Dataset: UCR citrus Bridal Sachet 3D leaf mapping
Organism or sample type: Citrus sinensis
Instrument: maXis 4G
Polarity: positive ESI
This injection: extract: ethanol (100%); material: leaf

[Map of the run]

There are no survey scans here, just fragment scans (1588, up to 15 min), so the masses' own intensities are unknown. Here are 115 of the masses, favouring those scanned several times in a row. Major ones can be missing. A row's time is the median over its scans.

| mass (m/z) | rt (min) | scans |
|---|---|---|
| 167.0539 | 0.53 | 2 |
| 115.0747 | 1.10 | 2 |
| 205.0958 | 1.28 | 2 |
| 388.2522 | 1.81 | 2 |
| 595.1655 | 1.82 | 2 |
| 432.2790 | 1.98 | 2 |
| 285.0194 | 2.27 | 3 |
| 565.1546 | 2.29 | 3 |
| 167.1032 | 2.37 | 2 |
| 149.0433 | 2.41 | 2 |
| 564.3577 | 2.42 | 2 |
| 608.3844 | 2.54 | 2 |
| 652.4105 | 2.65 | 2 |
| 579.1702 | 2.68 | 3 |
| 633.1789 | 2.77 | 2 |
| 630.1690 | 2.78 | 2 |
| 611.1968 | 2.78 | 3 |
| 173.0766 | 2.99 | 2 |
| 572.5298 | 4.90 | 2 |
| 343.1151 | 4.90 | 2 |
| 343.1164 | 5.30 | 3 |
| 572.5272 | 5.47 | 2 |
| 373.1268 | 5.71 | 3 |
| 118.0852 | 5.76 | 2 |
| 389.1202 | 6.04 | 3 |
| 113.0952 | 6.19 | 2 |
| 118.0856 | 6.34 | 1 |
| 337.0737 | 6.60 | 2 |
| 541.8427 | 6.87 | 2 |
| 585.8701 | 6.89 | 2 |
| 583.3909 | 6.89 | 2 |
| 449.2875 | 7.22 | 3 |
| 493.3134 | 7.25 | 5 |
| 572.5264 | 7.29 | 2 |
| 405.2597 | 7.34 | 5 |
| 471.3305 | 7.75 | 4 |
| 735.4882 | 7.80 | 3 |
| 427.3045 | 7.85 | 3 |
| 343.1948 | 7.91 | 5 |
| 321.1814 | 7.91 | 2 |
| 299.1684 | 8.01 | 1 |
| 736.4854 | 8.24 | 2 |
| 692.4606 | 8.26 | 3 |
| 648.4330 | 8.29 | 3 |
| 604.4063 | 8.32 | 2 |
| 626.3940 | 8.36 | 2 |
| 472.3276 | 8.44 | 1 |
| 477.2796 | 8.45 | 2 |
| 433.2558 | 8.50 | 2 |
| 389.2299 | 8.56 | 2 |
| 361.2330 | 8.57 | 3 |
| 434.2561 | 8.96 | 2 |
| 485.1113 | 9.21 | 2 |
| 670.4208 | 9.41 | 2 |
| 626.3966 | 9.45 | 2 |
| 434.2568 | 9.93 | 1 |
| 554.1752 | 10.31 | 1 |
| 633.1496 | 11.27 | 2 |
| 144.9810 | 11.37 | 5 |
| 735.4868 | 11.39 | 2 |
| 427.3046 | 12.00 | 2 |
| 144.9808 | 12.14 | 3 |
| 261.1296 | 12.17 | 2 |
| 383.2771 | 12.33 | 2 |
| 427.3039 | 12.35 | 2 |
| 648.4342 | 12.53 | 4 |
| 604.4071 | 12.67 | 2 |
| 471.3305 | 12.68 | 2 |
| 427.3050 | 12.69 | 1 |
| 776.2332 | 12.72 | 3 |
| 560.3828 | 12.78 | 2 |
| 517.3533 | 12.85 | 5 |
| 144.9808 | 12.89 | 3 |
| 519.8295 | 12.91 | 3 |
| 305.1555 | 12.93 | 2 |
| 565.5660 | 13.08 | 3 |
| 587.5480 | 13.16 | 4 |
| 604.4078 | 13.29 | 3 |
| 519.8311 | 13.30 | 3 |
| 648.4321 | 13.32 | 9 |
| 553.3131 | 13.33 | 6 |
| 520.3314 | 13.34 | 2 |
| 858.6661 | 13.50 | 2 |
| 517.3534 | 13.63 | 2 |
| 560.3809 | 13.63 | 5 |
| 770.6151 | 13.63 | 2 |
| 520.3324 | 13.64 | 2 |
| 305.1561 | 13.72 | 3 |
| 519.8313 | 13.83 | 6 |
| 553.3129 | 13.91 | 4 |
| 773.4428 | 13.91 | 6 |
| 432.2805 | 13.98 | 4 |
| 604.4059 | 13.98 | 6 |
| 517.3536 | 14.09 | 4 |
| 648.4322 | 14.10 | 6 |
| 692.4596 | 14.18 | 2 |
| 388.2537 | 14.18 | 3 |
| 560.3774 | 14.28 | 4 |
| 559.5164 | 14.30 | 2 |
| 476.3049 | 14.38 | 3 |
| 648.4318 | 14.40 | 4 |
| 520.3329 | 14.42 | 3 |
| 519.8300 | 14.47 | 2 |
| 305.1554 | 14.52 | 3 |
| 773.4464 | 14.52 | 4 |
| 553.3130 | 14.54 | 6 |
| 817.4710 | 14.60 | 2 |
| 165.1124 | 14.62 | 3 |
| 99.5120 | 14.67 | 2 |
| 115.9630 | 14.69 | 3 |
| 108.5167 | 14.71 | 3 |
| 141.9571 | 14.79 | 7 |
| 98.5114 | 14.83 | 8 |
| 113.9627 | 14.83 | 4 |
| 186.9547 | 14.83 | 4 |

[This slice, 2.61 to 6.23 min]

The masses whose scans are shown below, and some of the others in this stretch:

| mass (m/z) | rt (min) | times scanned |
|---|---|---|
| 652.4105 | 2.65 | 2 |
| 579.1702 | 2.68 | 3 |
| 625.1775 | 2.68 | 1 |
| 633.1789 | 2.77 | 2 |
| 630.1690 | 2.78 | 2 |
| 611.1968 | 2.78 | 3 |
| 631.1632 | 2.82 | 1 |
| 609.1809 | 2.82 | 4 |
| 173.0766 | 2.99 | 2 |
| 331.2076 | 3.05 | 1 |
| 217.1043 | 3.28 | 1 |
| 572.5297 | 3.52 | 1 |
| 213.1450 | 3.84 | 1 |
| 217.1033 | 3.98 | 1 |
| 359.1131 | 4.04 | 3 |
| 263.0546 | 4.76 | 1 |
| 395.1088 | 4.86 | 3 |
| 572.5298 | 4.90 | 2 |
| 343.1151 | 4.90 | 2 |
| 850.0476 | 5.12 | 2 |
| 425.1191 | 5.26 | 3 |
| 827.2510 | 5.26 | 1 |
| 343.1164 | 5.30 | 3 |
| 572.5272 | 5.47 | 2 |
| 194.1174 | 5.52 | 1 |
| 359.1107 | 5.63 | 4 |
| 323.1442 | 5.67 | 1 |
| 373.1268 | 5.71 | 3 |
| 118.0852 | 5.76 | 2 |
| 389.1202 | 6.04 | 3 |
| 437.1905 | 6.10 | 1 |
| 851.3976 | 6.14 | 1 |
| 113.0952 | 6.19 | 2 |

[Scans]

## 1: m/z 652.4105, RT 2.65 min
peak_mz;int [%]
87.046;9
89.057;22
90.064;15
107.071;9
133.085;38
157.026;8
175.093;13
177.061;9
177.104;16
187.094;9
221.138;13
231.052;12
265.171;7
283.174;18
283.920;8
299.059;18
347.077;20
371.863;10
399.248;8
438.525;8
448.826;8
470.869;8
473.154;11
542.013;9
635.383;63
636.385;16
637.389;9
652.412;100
[M+NH4]+ of C28H58O15; probably HO-PEG14-OH, OCCOCCOCCOCCOCCOCCOCCOCCOCCOCCOCCOCCOCCOCCO or a near isomer.

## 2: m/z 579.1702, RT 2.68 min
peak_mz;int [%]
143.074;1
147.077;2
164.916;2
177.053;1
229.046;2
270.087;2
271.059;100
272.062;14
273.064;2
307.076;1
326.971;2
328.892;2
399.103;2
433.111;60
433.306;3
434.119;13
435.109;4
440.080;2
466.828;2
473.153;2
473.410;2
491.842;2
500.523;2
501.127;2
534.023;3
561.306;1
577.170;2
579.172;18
Tentatively Isorhoifolin, CC1OC(OCC2OC(Oc3cc(O)c4c(=O)cc(-c5ccc(O)cc5)oc4c3)C(O)C(O)C2O)C(O)C(O)C1O or a related isomer (C27H30O14, [M+H]+). Confidence 0.66.
Fragment ions: m/z 579.172 C27H31O14+ precursor | m/z 433.111 C21H21O10+ | m/z 271.059 C15H11O5+

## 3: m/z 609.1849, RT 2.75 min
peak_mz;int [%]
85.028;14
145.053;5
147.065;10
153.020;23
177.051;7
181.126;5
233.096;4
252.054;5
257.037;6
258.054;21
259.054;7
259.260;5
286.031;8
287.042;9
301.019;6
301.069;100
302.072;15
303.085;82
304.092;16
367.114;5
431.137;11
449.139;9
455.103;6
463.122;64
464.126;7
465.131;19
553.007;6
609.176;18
Tentatively Diosmin, COc1ccc(-c2cc(=O)c3c(O)cc(OC4OC(COC5OC(C)C(O)C(O)C5O)C(O)C(O)C4O)cc3o2)cc1O or a related isomer (C28H32O15, [M+H]+). Confidence 0.66. Class: Flavonoids.
Fragment ions: m/z 609.176 C28H33O15+ precursor | m/z 463.122 C22H23O11+ | m/z 455.103 C16H23O15+ | m/z 449.139 C22H25O10+ | m/z 367.114 C21H19O6+ | m/z 303.085 C16H15O6+ | m/z 301.069 C16H13O6+ | m/z 301.019 C11H9O10+ | m/z 233.096 C17H13O+ | m/z 147.065 C6H11O4+ | m/z 85.028 C4H5O2+

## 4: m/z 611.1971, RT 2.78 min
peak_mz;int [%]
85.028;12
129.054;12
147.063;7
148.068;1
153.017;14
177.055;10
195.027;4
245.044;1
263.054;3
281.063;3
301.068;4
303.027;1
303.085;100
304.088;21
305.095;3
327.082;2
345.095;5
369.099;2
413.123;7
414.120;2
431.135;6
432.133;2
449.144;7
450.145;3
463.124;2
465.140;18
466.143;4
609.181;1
[M+H]+, C28H34O15, COc1ccc(C2CC(=O)c3c(O)cc(OC4OC(COC5OC(C)C(O)C(O)C5O)C(O)C(O)C4O)cc3O2)cc1O, Hesperidin [level 2] The spectrum does not separate it from 7-[(2-O-alpha-L-Rhamnopyranosyl-beta-D-glucopyranosyl)oxy]-4',5-dihydroxy-3'-methoxyflavanone (COc1cc(C2CC(=O)c3c(O)cc(OC4OC(CO)C(O)C(O)C4OC4OC(C)C(O)C(O)C4O)cc3O2)ccc1O). Belongs to Flavonoids.
Fragment ions: m/z 465.140 C22H25O11+ | m/z 449.144 C22H25O10+ | m/z 413.123 C22H21O8+ | m/z 369.099 C13H21O12+ | m/z 345.095 C18H17O7+ | m/z 305.095 C23H13O+ | m/z 303.085 C16H15O6+ | m/z 263.054 C13H11O6+ | m/z 245.044 C13H9O5+ | m/z 195.027 C9H7O5+ | m/z 177.055 C10H9O3+ | m/z 153.017 C7H5O4+ | m/z 147.063 C6H11O4+ | m/z 129.054 C6H9O3+ | m/z 85.028 C4H5O2+

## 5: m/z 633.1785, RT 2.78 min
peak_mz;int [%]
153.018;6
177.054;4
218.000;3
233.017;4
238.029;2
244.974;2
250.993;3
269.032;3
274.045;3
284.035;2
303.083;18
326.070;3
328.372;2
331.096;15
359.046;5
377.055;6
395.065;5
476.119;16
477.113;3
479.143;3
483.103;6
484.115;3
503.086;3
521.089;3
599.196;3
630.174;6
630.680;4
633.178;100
Appears at about the same time as scan 4, and the two masses fit one molecule, C28H34O15, as [M+H]+ there and [M+Na]+ here. The ion is then C28H34NaO15+.
Fragment ions: m/z 633.178 C28H34NaO15+ precursor | m/z 477.113 C26H21O9+ | m/z 359.046 C10H15O14+ | m/z 177.054 C10H9O3+ | m/z 153.018 C7H5O4+
Candidates for C28H34O15 [M+Na]+, with the chance of each: 0.08 Hesperidin, COc1ccc(C2CC(=O)c3c(O)cc(OC4OC(COC5OC(C)C(O)C(O)C5O)C(O)C(O)C4O)cc3O2)cc1O | 0.03 Clematin, COc1cc(C2CC(=O)c3c(O)cc(OC4OC(COC5OC(C)C(O)C(O)C5O)C(O)C(O)C4O)cc3O2)ccc1O | 0.89 none of these

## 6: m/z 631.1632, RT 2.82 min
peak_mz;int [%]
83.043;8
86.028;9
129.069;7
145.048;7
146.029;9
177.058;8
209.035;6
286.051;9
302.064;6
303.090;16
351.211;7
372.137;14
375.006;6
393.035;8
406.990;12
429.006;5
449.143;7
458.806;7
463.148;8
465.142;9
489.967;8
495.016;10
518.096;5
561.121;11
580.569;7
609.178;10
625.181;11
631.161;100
Elutes with scan 3, and the two masses fit one molecule, C28H32O15, as [M+H]+ there and [M+Na]+ here. The ion is then C28H32NaO15+.
Fragment ions: m/z 631.161 C28H32NaO15+ precursor | m/z 465.142 C22H25O11+ | m/z 429.006 C17H10NaO12+ | m/z 303.090 C9H19O11+ | m/z 129.069 C10H9+
Candidates for C28H32O15 [M+Na]+, with the chance of each: 0.27 COc1ccc(-c2oc3cc(OC4OC(CO)C(O)C(O)C4OC4OC(C)C(O)C(O)C4O)cc(O)c3c(=O)c2O)cc1 | 0.03 CC1OC(Oc2cc(O)c3c(c2O)CC(c2ccc(O)cc2)=C(O)C3=O)C(O)C(OC2OC(CO)C(O)C(O)C2O)C1O | 0.03 Diosmin, COc1ccc(-c2cc(=O)c3c(O)cc(OC4OC(COC5OC(C)C(O)C(O)C5O)C(O)C(O)C4O)cc3o2)cc1O | 0.67 none of these

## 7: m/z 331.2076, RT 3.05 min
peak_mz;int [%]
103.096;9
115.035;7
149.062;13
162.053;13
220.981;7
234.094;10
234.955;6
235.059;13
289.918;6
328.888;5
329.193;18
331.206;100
Ion formula probably C15H32NaO6+. This ion alone may not settle the call.

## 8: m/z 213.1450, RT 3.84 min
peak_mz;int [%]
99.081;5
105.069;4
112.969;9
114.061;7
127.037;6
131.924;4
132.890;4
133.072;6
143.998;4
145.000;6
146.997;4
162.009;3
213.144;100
Composition C10H22NaO3+; not identified further. This ion alone may not settle the call.

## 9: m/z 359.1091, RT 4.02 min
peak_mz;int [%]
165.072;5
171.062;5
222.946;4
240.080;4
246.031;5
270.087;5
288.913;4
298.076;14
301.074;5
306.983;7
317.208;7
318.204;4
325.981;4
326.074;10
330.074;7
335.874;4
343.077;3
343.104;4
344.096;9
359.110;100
Composition C19H19O7+; not identified further. A better scan would help confirm this.

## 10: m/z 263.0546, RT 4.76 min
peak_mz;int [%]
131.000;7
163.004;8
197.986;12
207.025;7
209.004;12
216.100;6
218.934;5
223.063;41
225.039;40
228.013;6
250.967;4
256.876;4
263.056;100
Likely siloxane background ion. A better scan would help confirm this. Confidence 0.93.

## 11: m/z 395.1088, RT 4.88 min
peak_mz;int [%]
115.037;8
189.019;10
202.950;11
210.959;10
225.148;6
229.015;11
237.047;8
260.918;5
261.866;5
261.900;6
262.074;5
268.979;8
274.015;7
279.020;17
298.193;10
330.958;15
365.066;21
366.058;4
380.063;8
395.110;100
Ion formula probably C20H20NaO7+. A better scan would help confirm this.

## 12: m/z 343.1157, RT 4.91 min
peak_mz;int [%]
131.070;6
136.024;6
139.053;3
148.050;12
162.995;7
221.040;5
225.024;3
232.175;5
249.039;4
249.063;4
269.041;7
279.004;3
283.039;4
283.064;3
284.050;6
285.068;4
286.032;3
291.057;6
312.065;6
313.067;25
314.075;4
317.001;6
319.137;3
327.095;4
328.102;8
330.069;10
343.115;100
Composition C19H19O6+; not identified further. A better scan would help confirm this.

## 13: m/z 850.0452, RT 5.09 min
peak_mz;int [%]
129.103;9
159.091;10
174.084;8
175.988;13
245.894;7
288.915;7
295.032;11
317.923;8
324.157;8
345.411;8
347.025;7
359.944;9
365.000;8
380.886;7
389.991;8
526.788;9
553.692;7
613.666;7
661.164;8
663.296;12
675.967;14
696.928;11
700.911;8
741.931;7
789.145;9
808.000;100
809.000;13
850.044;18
Precursor loses C3H6 to 808.000. Low-mass fragments fit 129.103 C6H13N2O+. No confident formula. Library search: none.

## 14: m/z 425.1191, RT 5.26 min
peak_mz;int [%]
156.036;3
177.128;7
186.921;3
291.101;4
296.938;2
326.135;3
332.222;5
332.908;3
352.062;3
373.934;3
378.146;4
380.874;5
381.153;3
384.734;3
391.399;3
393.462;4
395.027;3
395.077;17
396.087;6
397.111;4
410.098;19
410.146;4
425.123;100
Composition C21H22NaO8+; not identified further. A better scan would help confirm this.

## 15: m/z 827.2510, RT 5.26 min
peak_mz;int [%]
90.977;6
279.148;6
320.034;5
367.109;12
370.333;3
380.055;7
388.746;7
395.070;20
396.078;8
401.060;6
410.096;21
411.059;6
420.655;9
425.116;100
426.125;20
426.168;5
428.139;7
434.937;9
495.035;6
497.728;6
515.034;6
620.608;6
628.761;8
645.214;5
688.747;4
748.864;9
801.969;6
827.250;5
Tentatively Nobiletin, COc1ccc(-c2cc(=O)c3c(OC)c(OC)c(OC)c(OC)c3o2)cc1OC or a related isomer (C21H22O8, [2M+Na]+). Confidence 0.61. Class: Flavonoids. This ion alone may not settle the call.

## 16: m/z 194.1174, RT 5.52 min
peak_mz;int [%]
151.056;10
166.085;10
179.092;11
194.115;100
Tentatively Ethyl 4-(dimethylamino)benzoate, CCOC(=O)c1ccc(N(C)C)cc1 (C11H15NO2, [M+H]+). Confidence 0.52.
Fragment ions: m/z 194.115 C11H16NO2+ precursor | m/z 166.085 C9H12NO2+ (C2H4 lost)
Candidates for C11H15NO2 [M+H]+, with the chance of each: 0.52 Ethyl 4-(dimethylamino)benzoate, CCOC(=O)c1ccc(N(C)C)cc1 | 0.06 5,7-dimethoxy-1,2,3,4-tetrahydroquinoline, COc1cc2c(c(OC)c1)CCCN2 | 0.05 5,8-dimethoxy-1,2,3,4-tetrahydroquinoline, COc1ccc(OC)c2c1CCCN2 | 0.37 none of these

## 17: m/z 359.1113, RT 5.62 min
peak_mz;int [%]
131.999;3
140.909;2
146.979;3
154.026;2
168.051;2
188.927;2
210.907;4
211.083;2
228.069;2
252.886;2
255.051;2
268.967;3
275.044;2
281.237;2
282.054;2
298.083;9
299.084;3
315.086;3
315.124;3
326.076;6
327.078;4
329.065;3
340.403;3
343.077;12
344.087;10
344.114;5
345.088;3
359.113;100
Likely formula C19H18O7 ([M+H]+, ion C19H19O7+). Confidence 0.88. Class: Flavonoids.
Fragment ions: m/z 359.113 C19H19O7+ precursor | m/z 343.077 C18H15O7+ (CH4 lost) | m/z 329.065 C17H13O7+ (C2H6 lost) | m/z 315.124 C18H19O5+ (CO2 lost) | m/z 315.086 C17H15O6+ (C2H4O lost) | m/z 255.051 C11H11O7+

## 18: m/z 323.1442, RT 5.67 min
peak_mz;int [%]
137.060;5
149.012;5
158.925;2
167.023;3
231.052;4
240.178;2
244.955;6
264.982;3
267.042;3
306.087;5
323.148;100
Composition C15H24NaO6+; not identified further. This ion alone may not settle the call.

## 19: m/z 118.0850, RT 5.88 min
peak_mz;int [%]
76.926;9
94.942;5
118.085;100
Ion formula probably C5H12NO2+. A better scan would help confirm this.

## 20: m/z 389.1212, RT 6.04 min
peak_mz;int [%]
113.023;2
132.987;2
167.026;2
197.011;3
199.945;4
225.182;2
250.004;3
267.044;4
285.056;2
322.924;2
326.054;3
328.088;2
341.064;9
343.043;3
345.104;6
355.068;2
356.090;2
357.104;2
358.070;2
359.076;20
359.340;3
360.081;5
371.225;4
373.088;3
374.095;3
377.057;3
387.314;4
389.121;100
Ion formula probably C20H21O8+.

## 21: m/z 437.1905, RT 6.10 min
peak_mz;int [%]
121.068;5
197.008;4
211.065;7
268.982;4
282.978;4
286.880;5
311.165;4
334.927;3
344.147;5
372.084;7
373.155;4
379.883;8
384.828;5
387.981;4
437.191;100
Ion formula probably C24H30NaO6+. A better scan would help confirm this.

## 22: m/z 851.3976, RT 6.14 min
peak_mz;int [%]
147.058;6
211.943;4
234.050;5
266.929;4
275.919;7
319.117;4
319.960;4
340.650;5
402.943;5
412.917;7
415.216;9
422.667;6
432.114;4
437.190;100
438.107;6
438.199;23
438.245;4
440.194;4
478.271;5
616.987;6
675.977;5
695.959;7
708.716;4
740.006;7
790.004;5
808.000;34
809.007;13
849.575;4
Ion formula probably C48H60NaO12+. A better scan would help confirm this. Confidence 0.77.
Fragment ions: m/z 415.216 C17H35O11+

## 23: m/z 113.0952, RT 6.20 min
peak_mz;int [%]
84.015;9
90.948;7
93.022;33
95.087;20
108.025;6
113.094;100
Ion formula probably C7H13O+. A better scan would help confirm this.

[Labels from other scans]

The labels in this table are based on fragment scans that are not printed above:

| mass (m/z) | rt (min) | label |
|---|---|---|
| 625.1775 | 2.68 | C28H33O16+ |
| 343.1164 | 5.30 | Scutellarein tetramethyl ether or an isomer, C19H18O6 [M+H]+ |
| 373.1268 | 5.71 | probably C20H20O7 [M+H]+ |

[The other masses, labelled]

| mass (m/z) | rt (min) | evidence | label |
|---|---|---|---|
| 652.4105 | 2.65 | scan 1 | likely HO-PEG14-OH or an isomer, C28H58O15 [M+NH4]+, usually a lab contaminant |
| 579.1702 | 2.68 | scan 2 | tentatively Isorhoifolin or an isomer, C27H30O14 [M+H]+ |
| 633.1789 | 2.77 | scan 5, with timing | probably [M+Na]+ of the molecule that gives 611.1968 (putatively Hesperidin or an isomer) |
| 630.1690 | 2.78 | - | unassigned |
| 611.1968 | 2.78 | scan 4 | putatively Hesperidin or an isomer, C28H34O15 [M+H]+ |
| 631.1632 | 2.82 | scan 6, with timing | probably [M+Na]+ of the molecule that gives 609.1809 (tentatively Diosmin or an isomer) |
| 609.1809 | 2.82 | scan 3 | tentatively Diosmin or an isomer, C28H32O15 [M+H]+ |
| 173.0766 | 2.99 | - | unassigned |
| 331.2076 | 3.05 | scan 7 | tentatively C15H32NaO6+ |
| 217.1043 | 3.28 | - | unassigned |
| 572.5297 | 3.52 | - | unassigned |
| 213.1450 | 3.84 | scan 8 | probably C10H22NaO3+ |
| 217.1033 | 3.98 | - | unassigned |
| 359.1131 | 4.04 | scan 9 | probably C19H19O7+ |
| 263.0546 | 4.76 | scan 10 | probably a siloxane background ion |
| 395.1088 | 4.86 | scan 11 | tentatively C20H20NaO7+ |
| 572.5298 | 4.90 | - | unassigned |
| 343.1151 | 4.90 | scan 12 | probably C19H19O6+ |
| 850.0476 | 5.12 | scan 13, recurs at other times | unassigned (perhaps background, or a peak's tail) |
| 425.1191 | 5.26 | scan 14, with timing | probably [M+Na]+ of the molecule that gives 827.2510 (tentatively Nobiletin or an isomer) |
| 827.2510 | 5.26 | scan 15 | tentatively Nobiletin or an isomer, C21H22O8 [2M+Na]+ |
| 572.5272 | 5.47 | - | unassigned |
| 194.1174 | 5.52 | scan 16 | tentatively Ethyl 4-(dimethylamino)benzoate, C11H15NO2 [M+H]+ |
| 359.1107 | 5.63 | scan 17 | probably C19H18O7 [M+H]+ |
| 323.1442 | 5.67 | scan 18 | probably C15H24NaO6+ |
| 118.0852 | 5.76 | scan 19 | tentatively C5H12NO2+ |
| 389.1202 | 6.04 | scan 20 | tentatively C20H21O8+ |
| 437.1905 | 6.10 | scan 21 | tentatively C24H30NaO6+ |
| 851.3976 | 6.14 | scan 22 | tentatively C48H60NaO12+ |
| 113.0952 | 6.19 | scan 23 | tentatively C7H13O+ |

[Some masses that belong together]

- At 2.78 min, 2 masses probably come from one molecule, putatively Hesperidin or an isomer (C28H34O15): 611.1968 [M+H]+ and 633.1789 [M+Na]+.
- At 2.82 min, 2 masses probably come from one molecule, tentatively Diosmin or an isomer (C28H32O15): 609.1809 [M+H]+ and 631.1632 [M+Na]+.
- At 5.26 min, 2 masses probably come from one molecule, tentatively Nobiletin or an isomer (C21H22O8): 827.2510 [2M+Na]+ and 425.1191 [M+Na]+.